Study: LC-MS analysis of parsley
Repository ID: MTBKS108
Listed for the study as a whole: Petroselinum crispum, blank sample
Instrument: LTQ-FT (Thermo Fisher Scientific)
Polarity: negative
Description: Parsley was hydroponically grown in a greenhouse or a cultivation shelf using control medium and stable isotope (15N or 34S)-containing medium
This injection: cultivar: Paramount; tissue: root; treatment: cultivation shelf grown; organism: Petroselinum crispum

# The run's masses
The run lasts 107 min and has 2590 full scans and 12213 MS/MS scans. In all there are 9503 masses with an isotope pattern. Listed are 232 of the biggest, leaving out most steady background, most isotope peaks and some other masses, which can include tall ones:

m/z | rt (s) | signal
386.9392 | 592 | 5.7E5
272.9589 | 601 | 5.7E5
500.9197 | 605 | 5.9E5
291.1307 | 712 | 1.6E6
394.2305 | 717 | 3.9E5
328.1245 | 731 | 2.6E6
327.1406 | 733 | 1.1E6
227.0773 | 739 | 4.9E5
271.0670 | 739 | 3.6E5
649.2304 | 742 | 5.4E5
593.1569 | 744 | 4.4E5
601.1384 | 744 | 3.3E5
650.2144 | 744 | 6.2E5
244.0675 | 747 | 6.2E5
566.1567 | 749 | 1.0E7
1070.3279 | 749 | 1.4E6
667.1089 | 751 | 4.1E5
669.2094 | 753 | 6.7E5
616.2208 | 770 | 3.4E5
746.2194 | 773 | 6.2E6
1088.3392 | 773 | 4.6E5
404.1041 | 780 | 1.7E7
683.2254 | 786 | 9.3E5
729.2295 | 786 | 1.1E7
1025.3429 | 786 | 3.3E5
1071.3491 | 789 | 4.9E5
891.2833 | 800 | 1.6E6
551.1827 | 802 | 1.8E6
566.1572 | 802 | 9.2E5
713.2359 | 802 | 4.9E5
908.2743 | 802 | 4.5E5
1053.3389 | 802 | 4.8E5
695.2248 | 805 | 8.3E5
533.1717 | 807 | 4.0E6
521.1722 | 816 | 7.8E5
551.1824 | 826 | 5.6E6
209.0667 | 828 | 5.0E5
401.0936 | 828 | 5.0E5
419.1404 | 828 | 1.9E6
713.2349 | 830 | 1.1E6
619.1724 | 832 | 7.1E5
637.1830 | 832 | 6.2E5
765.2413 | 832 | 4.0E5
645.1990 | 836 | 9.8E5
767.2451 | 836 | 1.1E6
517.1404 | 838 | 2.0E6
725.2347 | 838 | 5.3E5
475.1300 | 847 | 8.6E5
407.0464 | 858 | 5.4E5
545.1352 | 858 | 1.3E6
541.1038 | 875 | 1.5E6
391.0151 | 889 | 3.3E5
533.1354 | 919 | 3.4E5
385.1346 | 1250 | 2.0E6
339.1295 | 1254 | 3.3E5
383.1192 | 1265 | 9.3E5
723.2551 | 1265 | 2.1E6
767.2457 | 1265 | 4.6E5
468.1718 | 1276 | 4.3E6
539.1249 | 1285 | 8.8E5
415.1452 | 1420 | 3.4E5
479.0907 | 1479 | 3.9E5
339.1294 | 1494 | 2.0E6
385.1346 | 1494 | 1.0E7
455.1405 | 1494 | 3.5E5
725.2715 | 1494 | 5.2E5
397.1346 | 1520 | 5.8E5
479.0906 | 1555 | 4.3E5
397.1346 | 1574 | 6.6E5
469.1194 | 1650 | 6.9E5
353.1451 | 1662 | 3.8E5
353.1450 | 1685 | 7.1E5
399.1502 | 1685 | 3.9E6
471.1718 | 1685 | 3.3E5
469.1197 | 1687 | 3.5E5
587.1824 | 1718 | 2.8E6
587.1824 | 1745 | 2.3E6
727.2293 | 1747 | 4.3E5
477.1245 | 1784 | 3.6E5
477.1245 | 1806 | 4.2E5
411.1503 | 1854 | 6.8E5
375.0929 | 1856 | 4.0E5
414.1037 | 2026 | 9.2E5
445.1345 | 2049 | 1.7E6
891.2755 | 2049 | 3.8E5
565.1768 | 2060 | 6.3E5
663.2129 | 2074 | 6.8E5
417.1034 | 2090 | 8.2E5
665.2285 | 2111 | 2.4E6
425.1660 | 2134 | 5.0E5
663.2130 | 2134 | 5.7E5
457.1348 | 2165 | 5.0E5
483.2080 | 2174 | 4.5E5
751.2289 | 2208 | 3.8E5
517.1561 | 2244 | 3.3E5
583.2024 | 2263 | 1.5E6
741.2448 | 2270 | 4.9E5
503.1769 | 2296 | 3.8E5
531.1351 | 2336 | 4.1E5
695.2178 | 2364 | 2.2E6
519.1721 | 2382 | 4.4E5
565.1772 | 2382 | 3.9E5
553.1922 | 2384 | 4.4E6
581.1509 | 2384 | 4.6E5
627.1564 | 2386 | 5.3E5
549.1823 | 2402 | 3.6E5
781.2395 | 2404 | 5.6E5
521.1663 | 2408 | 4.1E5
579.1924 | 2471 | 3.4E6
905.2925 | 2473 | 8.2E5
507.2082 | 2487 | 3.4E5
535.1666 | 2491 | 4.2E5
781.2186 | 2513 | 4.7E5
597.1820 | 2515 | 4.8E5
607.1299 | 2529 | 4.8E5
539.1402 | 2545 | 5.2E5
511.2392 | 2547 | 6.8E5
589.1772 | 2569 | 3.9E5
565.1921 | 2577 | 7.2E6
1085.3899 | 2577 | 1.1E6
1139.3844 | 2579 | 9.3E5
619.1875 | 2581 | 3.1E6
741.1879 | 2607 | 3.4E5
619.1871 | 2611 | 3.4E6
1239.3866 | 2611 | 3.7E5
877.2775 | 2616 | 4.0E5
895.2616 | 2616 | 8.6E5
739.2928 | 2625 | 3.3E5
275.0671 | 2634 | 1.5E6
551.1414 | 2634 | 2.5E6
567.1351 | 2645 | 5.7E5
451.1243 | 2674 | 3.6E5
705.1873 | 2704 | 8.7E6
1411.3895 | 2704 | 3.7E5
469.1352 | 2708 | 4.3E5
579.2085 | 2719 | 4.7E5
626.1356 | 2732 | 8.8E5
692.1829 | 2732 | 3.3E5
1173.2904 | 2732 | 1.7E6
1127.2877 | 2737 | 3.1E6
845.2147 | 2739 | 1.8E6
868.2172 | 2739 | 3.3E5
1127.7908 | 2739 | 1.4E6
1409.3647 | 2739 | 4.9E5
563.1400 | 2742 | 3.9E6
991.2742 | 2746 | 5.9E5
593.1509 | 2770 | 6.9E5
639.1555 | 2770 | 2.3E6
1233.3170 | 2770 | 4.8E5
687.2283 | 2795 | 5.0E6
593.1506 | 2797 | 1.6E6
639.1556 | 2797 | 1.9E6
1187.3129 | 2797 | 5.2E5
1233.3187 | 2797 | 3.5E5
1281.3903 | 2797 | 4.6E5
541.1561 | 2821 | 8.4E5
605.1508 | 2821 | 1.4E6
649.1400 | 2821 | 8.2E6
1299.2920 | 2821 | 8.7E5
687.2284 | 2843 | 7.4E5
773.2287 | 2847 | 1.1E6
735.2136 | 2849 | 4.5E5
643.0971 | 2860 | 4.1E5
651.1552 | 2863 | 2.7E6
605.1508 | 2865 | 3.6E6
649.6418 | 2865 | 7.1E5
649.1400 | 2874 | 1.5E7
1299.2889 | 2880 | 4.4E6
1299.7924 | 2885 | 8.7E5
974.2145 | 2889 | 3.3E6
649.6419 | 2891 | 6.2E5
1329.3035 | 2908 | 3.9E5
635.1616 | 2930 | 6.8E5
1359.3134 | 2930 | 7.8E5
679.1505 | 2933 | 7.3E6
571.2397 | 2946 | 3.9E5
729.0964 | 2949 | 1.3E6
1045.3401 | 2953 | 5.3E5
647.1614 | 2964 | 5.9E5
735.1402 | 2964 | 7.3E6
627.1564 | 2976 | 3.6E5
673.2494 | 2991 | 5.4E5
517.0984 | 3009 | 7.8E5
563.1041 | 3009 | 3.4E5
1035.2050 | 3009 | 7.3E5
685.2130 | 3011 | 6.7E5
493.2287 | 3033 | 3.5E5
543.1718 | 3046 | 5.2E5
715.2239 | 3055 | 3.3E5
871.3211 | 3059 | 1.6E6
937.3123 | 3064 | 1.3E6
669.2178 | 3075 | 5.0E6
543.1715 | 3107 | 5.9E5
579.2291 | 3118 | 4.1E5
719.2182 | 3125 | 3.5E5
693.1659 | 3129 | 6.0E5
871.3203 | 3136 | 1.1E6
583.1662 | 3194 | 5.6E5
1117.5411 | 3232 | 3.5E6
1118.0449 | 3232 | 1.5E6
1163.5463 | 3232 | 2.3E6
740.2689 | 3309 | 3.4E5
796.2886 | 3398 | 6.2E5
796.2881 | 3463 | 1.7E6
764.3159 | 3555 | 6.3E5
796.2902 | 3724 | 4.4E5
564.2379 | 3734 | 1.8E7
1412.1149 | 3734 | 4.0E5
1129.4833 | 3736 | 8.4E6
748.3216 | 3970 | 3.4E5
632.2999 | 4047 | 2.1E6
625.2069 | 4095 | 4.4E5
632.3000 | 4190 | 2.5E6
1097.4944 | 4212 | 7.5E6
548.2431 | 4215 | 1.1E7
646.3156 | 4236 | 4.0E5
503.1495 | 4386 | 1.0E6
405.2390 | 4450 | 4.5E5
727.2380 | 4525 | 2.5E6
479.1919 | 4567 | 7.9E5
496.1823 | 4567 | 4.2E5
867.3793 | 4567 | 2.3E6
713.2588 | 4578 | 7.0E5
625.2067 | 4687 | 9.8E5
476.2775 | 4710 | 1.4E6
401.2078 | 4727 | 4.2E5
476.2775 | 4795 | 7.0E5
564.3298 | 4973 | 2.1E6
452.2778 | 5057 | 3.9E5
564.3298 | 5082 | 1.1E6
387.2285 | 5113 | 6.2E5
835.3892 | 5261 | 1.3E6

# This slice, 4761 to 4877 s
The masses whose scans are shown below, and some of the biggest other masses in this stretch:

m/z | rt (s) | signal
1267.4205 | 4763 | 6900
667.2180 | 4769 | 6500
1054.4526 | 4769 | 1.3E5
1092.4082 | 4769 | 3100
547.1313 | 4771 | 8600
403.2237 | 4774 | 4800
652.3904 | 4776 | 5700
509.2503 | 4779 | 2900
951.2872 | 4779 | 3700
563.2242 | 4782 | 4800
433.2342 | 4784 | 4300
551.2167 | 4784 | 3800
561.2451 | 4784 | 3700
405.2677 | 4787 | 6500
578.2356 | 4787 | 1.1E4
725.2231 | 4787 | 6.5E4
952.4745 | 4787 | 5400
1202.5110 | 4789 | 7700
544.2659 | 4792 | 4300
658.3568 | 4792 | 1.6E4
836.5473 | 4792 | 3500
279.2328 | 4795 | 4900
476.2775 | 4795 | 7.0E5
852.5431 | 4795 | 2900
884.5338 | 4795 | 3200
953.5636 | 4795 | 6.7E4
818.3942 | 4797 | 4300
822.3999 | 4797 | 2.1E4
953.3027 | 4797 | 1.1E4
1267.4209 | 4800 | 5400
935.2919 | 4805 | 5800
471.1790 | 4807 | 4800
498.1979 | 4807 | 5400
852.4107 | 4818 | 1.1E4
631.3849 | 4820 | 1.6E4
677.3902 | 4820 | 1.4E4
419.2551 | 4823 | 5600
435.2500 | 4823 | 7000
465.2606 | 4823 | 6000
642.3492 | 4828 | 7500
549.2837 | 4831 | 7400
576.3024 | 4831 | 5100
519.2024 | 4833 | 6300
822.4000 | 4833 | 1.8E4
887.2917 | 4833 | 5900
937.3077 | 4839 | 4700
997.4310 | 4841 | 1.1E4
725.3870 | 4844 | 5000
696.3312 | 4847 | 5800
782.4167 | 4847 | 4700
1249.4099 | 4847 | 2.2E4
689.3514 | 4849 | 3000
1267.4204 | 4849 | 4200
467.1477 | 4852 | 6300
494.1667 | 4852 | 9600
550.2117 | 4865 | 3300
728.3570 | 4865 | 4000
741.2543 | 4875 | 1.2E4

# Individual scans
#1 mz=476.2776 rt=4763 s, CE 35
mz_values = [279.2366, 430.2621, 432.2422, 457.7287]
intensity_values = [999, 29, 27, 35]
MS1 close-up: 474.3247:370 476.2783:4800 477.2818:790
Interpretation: Best ion formula, uncertain: C23H43NO7P-.

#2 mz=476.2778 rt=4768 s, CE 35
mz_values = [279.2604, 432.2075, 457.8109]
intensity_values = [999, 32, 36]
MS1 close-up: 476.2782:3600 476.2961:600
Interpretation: Best ion formula, uncertain: C23H43NO7P-.

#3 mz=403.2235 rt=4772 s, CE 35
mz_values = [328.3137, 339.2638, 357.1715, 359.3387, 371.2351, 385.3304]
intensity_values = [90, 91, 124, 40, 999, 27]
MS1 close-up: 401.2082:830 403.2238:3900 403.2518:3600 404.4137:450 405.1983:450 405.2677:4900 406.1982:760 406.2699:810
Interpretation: Best ion formula, uncertain: C22H31N2O5-.

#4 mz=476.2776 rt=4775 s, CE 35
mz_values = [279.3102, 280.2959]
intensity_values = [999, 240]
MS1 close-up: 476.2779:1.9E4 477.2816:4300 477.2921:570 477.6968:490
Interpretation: Best ion formula, uncertain: C23H43NO7P-. Much of the strong signal is not assigned to this ion.

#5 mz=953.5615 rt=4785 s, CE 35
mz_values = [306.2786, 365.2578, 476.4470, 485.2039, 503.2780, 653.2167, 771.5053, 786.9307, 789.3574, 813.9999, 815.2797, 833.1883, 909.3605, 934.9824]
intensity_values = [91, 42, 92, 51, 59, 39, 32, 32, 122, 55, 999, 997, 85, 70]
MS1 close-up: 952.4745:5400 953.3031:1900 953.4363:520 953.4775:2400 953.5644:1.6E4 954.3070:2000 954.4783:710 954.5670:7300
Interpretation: Best ion formula, uncertain: C46H87N2O14P2-. Another ion of the same compound would help confirm this. Much of the strong signal is not assigned to this ion.

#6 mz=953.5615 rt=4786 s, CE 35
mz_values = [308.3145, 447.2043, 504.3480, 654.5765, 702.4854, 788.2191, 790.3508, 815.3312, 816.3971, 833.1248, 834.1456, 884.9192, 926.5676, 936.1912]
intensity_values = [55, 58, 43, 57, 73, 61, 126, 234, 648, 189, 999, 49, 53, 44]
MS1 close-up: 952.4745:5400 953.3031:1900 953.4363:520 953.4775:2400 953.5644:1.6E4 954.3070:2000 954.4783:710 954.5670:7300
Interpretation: Best ion formula, uncertain: C46H87N2O14P2-. Another ion of the same compound would help confirm this. Much of the strong signal is not assigned to this ion.

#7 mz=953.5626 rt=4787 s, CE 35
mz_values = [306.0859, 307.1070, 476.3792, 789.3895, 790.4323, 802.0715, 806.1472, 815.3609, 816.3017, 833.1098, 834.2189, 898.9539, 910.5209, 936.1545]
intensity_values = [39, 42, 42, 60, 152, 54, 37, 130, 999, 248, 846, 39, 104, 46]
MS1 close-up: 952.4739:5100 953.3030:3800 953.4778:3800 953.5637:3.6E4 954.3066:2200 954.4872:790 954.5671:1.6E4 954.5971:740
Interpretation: Best ion formula, uncertain: C46H87N2O14P2-. Another ion of the same compound would help confirm this. Much of the strong signal is not assigned to this ion.

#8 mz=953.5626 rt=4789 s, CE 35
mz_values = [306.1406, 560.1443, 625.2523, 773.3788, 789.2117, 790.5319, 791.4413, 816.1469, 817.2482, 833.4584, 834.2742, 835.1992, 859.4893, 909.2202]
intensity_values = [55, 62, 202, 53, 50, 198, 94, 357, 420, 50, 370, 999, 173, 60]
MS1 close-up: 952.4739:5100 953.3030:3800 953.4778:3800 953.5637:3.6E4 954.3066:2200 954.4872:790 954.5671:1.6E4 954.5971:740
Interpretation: Best ion formula, uncertain: C46H87N2O14P2-. Another ion of the same compound would help confirm this. Much of the strong signal is not assigned to this ion.

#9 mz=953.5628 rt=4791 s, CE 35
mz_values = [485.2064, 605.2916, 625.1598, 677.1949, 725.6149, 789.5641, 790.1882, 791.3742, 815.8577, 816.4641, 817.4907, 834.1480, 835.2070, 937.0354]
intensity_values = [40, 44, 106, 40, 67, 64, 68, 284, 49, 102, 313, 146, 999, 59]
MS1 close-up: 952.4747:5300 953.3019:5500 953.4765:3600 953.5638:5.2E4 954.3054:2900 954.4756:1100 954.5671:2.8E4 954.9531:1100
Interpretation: Best ion formula, uncertain: C46H87N2O14P2-. Another ion of the same compound would help confirm this. Much of the strong signal is not assigned to this ion.

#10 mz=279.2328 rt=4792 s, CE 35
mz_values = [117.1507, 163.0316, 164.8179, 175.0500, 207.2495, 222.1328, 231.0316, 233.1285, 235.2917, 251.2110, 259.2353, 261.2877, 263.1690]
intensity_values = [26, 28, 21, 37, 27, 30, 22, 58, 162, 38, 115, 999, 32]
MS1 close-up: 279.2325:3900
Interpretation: Best ion formula, uncertain: C18H31O2-. Much of the strong signal is not assigned to this ion.

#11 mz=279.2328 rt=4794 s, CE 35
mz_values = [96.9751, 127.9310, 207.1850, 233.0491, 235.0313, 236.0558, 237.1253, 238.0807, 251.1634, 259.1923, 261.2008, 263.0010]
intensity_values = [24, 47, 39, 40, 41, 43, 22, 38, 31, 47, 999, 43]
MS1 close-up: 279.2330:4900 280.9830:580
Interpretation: Best ion formula, uncertain: C18H31O2-. Much of the strong signal is not assigned to this ion.

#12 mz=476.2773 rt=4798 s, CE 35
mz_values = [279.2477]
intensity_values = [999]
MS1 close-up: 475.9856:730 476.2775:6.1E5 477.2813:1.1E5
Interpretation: The ion is C23H43NO7P-. This scan alone may not settle the call.

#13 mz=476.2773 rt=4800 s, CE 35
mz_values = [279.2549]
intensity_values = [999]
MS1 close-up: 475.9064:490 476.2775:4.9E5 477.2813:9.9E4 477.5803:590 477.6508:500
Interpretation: The ion is C23H43NO7P-. This scan alone may not settle the call.

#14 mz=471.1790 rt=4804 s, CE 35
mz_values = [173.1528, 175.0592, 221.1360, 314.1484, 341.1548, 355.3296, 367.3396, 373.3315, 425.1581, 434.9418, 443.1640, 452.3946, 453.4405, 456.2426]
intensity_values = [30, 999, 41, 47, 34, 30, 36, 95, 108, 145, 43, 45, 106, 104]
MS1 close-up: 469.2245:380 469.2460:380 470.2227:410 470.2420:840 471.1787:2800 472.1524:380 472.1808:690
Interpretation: Not annotated.

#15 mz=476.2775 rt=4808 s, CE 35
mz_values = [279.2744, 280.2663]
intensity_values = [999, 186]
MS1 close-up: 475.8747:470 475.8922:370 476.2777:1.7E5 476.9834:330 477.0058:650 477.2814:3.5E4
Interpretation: The ion is C23H43NO7P-. This scan alone may not settle the call.

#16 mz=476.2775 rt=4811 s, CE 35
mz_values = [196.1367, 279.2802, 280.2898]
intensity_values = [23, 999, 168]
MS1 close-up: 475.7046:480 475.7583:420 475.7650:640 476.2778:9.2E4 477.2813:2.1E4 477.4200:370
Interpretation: The ion is C23H43NO7P-. This scan alone may not settle the call.

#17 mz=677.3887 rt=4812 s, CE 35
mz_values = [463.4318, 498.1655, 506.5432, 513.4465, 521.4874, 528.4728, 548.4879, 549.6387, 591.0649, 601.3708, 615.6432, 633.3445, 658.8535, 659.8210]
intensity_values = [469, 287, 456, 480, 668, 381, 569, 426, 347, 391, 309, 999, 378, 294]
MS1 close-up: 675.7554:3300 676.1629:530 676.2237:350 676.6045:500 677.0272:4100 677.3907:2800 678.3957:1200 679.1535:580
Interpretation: Best ion formula, uncertain: C37H57O11-. This scan alone may not settle the call. Much of the strong signal is not assigned to this ion. The spectrum may be mixed.

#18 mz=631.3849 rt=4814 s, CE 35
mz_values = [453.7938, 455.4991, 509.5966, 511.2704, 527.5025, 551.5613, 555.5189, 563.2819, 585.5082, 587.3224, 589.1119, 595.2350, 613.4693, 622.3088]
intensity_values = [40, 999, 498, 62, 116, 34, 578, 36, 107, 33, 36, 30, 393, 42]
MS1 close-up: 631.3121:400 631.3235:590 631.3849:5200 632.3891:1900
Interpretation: Best ion formula, uncertain: C36H55O9-. Another ion of the same compound would help confirm this. Much of the strong signal is not assigned to this ion.

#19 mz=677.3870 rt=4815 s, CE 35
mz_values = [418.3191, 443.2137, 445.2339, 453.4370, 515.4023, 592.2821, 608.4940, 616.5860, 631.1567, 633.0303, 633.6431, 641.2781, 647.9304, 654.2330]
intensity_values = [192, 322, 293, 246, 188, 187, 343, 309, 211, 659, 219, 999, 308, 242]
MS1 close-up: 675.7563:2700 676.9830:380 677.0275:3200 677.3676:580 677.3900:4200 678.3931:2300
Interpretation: Best ion formula, uncertain: C37H57O11-. This scan alone may not settle the call. Much of the strong signal is not assigned to this ion.

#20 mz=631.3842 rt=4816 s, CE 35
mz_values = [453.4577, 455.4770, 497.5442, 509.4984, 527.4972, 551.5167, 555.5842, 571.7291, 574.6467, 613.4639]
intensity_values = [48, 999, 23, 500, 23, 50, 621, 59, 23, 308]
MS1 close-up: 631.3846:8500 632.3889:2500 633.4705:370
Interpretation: Best ion formula, uncertain: C36H55O9-. Another ion of the same compound would help confirm this. Much of the strong signal is not assigned to this ion.

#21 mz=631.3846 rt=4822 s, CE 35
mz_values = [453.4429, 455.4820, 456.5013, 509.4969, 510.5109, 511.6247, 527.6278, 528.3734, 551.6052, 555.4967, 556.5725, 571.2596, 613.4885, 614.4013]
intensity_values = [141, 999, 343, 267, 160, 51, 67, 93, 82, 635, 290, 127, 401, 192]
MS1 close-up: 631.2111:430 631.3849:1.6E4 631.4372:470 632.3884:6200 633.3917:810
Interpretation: Best ion formula, uncertain: C36H55O9-. Another ion of the same compound would help confirm this. Much of the strong signal is not assigned to this ion.

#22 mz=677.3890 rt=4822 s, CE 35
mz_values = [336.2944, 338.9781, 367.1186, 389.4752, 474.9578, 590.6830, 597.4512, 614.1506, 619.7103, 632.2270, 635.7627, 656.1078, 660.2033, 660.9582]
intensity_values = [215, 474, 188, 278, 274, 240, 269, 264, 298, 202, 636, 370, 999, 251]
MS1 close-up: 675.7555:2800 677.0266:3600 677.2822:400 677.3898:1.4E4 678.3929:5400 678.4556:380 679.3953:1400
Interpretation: Best ion formula, uncertain: C37H57O11-. This scan alone may not settle the call. Much of the strong signal is not assigned to this ion.

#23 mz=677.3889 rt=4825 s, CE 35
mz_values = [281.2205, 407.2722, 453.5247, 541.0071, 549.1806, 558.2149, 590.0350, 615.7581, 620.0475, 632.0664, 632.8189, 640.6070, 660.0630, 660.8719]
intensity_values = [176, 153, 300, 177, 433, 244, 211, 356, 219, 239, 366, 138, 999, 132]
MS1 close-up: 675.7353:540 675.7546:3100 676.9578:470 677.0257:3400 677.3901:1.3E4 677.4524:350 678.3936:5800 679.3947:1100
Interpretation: Best ion formula, uncertain: C37H57O11-. This scan alone may not settle the call. Much of the strong signal is not assigned to this ion.

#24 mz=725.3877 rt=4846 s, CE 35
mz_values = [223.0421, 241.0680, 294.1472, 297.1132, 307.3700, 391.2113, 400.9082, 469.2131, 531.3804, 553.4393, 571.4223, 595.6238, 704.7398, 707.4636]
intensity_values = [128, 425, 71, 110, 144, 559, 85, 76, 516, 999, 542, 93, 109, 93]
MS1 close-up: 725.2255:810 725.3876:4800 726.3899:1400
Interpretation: Candidate ion formulas, none certain: C36H57N2O13-, score 0.12.

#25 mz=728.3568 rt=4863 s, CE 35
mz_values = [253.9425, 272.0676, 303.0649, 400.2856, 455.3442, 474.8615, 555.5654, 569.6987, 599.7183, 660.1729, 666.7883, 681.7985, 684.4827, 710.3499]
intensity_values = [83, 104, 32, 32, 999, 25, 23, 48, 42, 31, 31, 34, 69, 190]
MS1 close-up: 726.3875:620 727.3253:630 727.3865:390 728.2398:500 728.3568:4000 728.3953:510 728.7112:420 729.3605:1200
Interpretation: No confident match or formula.

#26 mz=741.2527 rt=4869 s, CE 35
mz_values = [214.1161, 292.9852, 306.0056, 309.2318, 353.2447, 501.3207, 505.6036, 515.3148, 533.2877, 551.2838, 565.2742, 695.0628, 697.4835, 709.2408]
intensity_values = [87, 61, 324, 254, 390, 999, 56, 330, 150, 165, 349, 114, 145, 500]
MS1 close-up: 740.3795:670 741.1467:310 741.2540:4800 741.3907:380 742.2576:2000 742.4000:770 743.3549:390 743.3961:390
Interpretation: Best ion formula, uncertain: C38H41N6O6S2-. This scan alone may not settle the call.

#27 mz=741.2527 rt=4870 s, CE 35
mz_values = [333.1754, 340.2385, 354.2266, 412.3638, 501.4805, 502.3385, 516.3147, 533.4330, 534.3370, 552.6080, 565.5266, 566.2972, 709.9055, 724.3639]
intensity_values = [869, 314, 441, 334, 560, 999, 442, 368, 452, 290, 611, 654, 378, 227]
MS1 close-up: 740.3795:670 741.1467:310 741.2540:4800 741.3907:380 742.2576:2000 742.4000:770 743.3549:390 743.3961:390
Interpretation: Best ion formula, uncertain: C38H41N6O6S2-. This scan alone may not settle the call. Much of the strong signal is not assigned to this ion.

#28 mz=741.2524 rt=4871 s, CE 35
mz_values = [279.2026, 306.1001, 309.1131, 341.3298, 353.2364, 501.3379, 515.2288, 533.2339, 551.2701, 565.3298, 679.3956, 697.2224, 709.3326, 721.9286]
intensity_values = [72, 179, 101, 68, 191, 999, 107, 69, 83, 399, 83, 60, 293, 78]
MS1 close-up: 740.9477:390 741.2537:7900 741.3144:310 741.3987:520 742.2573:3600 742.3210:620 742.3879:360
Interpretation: Best ion formula, uncertain: C38H41N6O6S2-. This scan alone may not settle the call. Much of the strong signal is not assigned to this ion.

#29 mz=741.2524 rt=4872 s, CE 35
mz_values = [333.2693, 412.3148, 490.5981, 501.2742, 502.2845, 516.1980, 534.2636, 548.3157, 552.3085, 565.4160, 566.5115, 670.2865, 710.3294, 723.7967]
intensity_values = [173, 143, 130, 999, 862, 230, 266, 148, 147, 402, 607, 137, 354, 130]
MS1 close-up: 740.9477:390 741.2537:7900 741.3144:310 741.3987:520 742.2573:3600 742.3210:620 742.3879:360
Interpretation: Tentatively CN(CCCn1nnc2cc(CNCC(O)c3ccc(O)c4[nH]c(=O)ccc34)ccc21)C1CCC(OC(=O)C(O)(c2cccs2)c2cccs2)CC1 (C38H42N6O6S2, [M-H]-). This scan alone may not settle the call. Estimated probability 0.66.
Possible structures for C38H42N6O6S2 [M-H]- (probability): CN(CCCn1nnc2cc(CNCC(O)c3ccc(O)c4[nH]c(=O)ccc34)ccc21)C1CCC(OC(=O)C(O)(c2cccs2)c2cccs2)CC1: 66%; not listed: 34%
Peak formulas, by exact mass: m/z 548.3157 C35H40N4O2-•

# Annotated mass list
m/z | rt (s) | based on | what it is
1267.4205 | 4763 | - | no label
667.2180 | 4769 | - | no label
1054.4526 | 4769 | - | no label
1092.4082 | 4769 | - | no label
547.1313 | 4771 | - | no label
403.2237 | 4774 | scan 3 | tentatively C22H31N2O5-
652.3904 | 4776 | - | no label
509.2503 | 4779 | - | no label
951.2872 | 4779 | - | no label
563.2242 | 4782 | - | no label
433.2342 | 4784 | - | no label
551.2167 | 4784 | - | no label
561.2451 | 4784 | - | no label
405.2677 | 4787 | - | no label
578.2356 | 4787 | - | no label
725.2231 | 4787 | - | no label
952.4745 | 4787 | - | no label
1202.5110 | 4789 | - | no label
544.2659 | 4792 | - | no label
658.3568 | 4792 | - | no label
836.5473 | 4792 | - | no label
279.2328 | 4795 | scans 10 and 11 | tentatively C18H31O2- (the spectrum may be mixed)
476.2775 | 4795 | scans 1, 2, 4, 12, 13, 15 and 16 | tentatively C23H43NO7P-
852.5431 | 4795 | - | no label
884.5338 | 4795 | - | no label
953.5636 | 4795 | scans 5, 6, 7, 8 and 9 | tentatively C46H87N2O14P2- (the spectrum may be mixed)
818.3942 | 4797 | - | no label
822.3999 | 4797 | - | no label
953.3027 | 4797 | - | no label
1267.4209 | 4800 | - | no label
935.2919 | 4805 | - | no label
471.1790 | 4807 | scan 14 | no label
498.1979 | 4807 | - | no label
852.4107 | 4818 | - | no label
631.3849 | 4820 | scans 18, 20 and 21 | tentatively C36H55O9- (the spectrum may be mixed)
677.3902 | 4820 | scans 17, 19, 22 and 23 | tentatively C37H57O11- (the spectrum may be mixed)
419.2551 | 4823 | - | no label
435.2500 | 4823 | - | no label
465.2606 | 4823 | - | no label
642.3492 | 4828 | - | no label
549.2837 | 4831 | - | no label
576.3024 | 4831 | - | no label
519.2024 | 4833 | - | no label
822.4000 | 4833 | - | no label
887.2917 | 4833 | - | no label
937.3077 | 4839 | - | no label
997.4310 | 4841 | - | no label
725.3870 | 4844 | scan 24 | no label
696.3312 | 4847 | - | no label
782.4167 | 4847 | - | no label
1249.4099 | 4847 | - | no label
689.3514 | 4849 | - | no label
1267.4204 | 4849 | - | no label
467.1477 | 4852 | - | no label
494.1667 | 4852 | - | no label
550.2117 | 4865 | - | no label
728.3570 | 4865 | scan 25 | no label
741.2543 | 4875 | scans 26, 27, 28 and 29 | tentatively CN(CCCn1nnc2cc(CNCC(O)c3ccc(O)c4[nH]c(=O)ccc34)ccc21)C1CCC(OC(=O)C(O)(c2cccs2)c2cccs2)CC1, C38H42N6O6S2 [M-H]-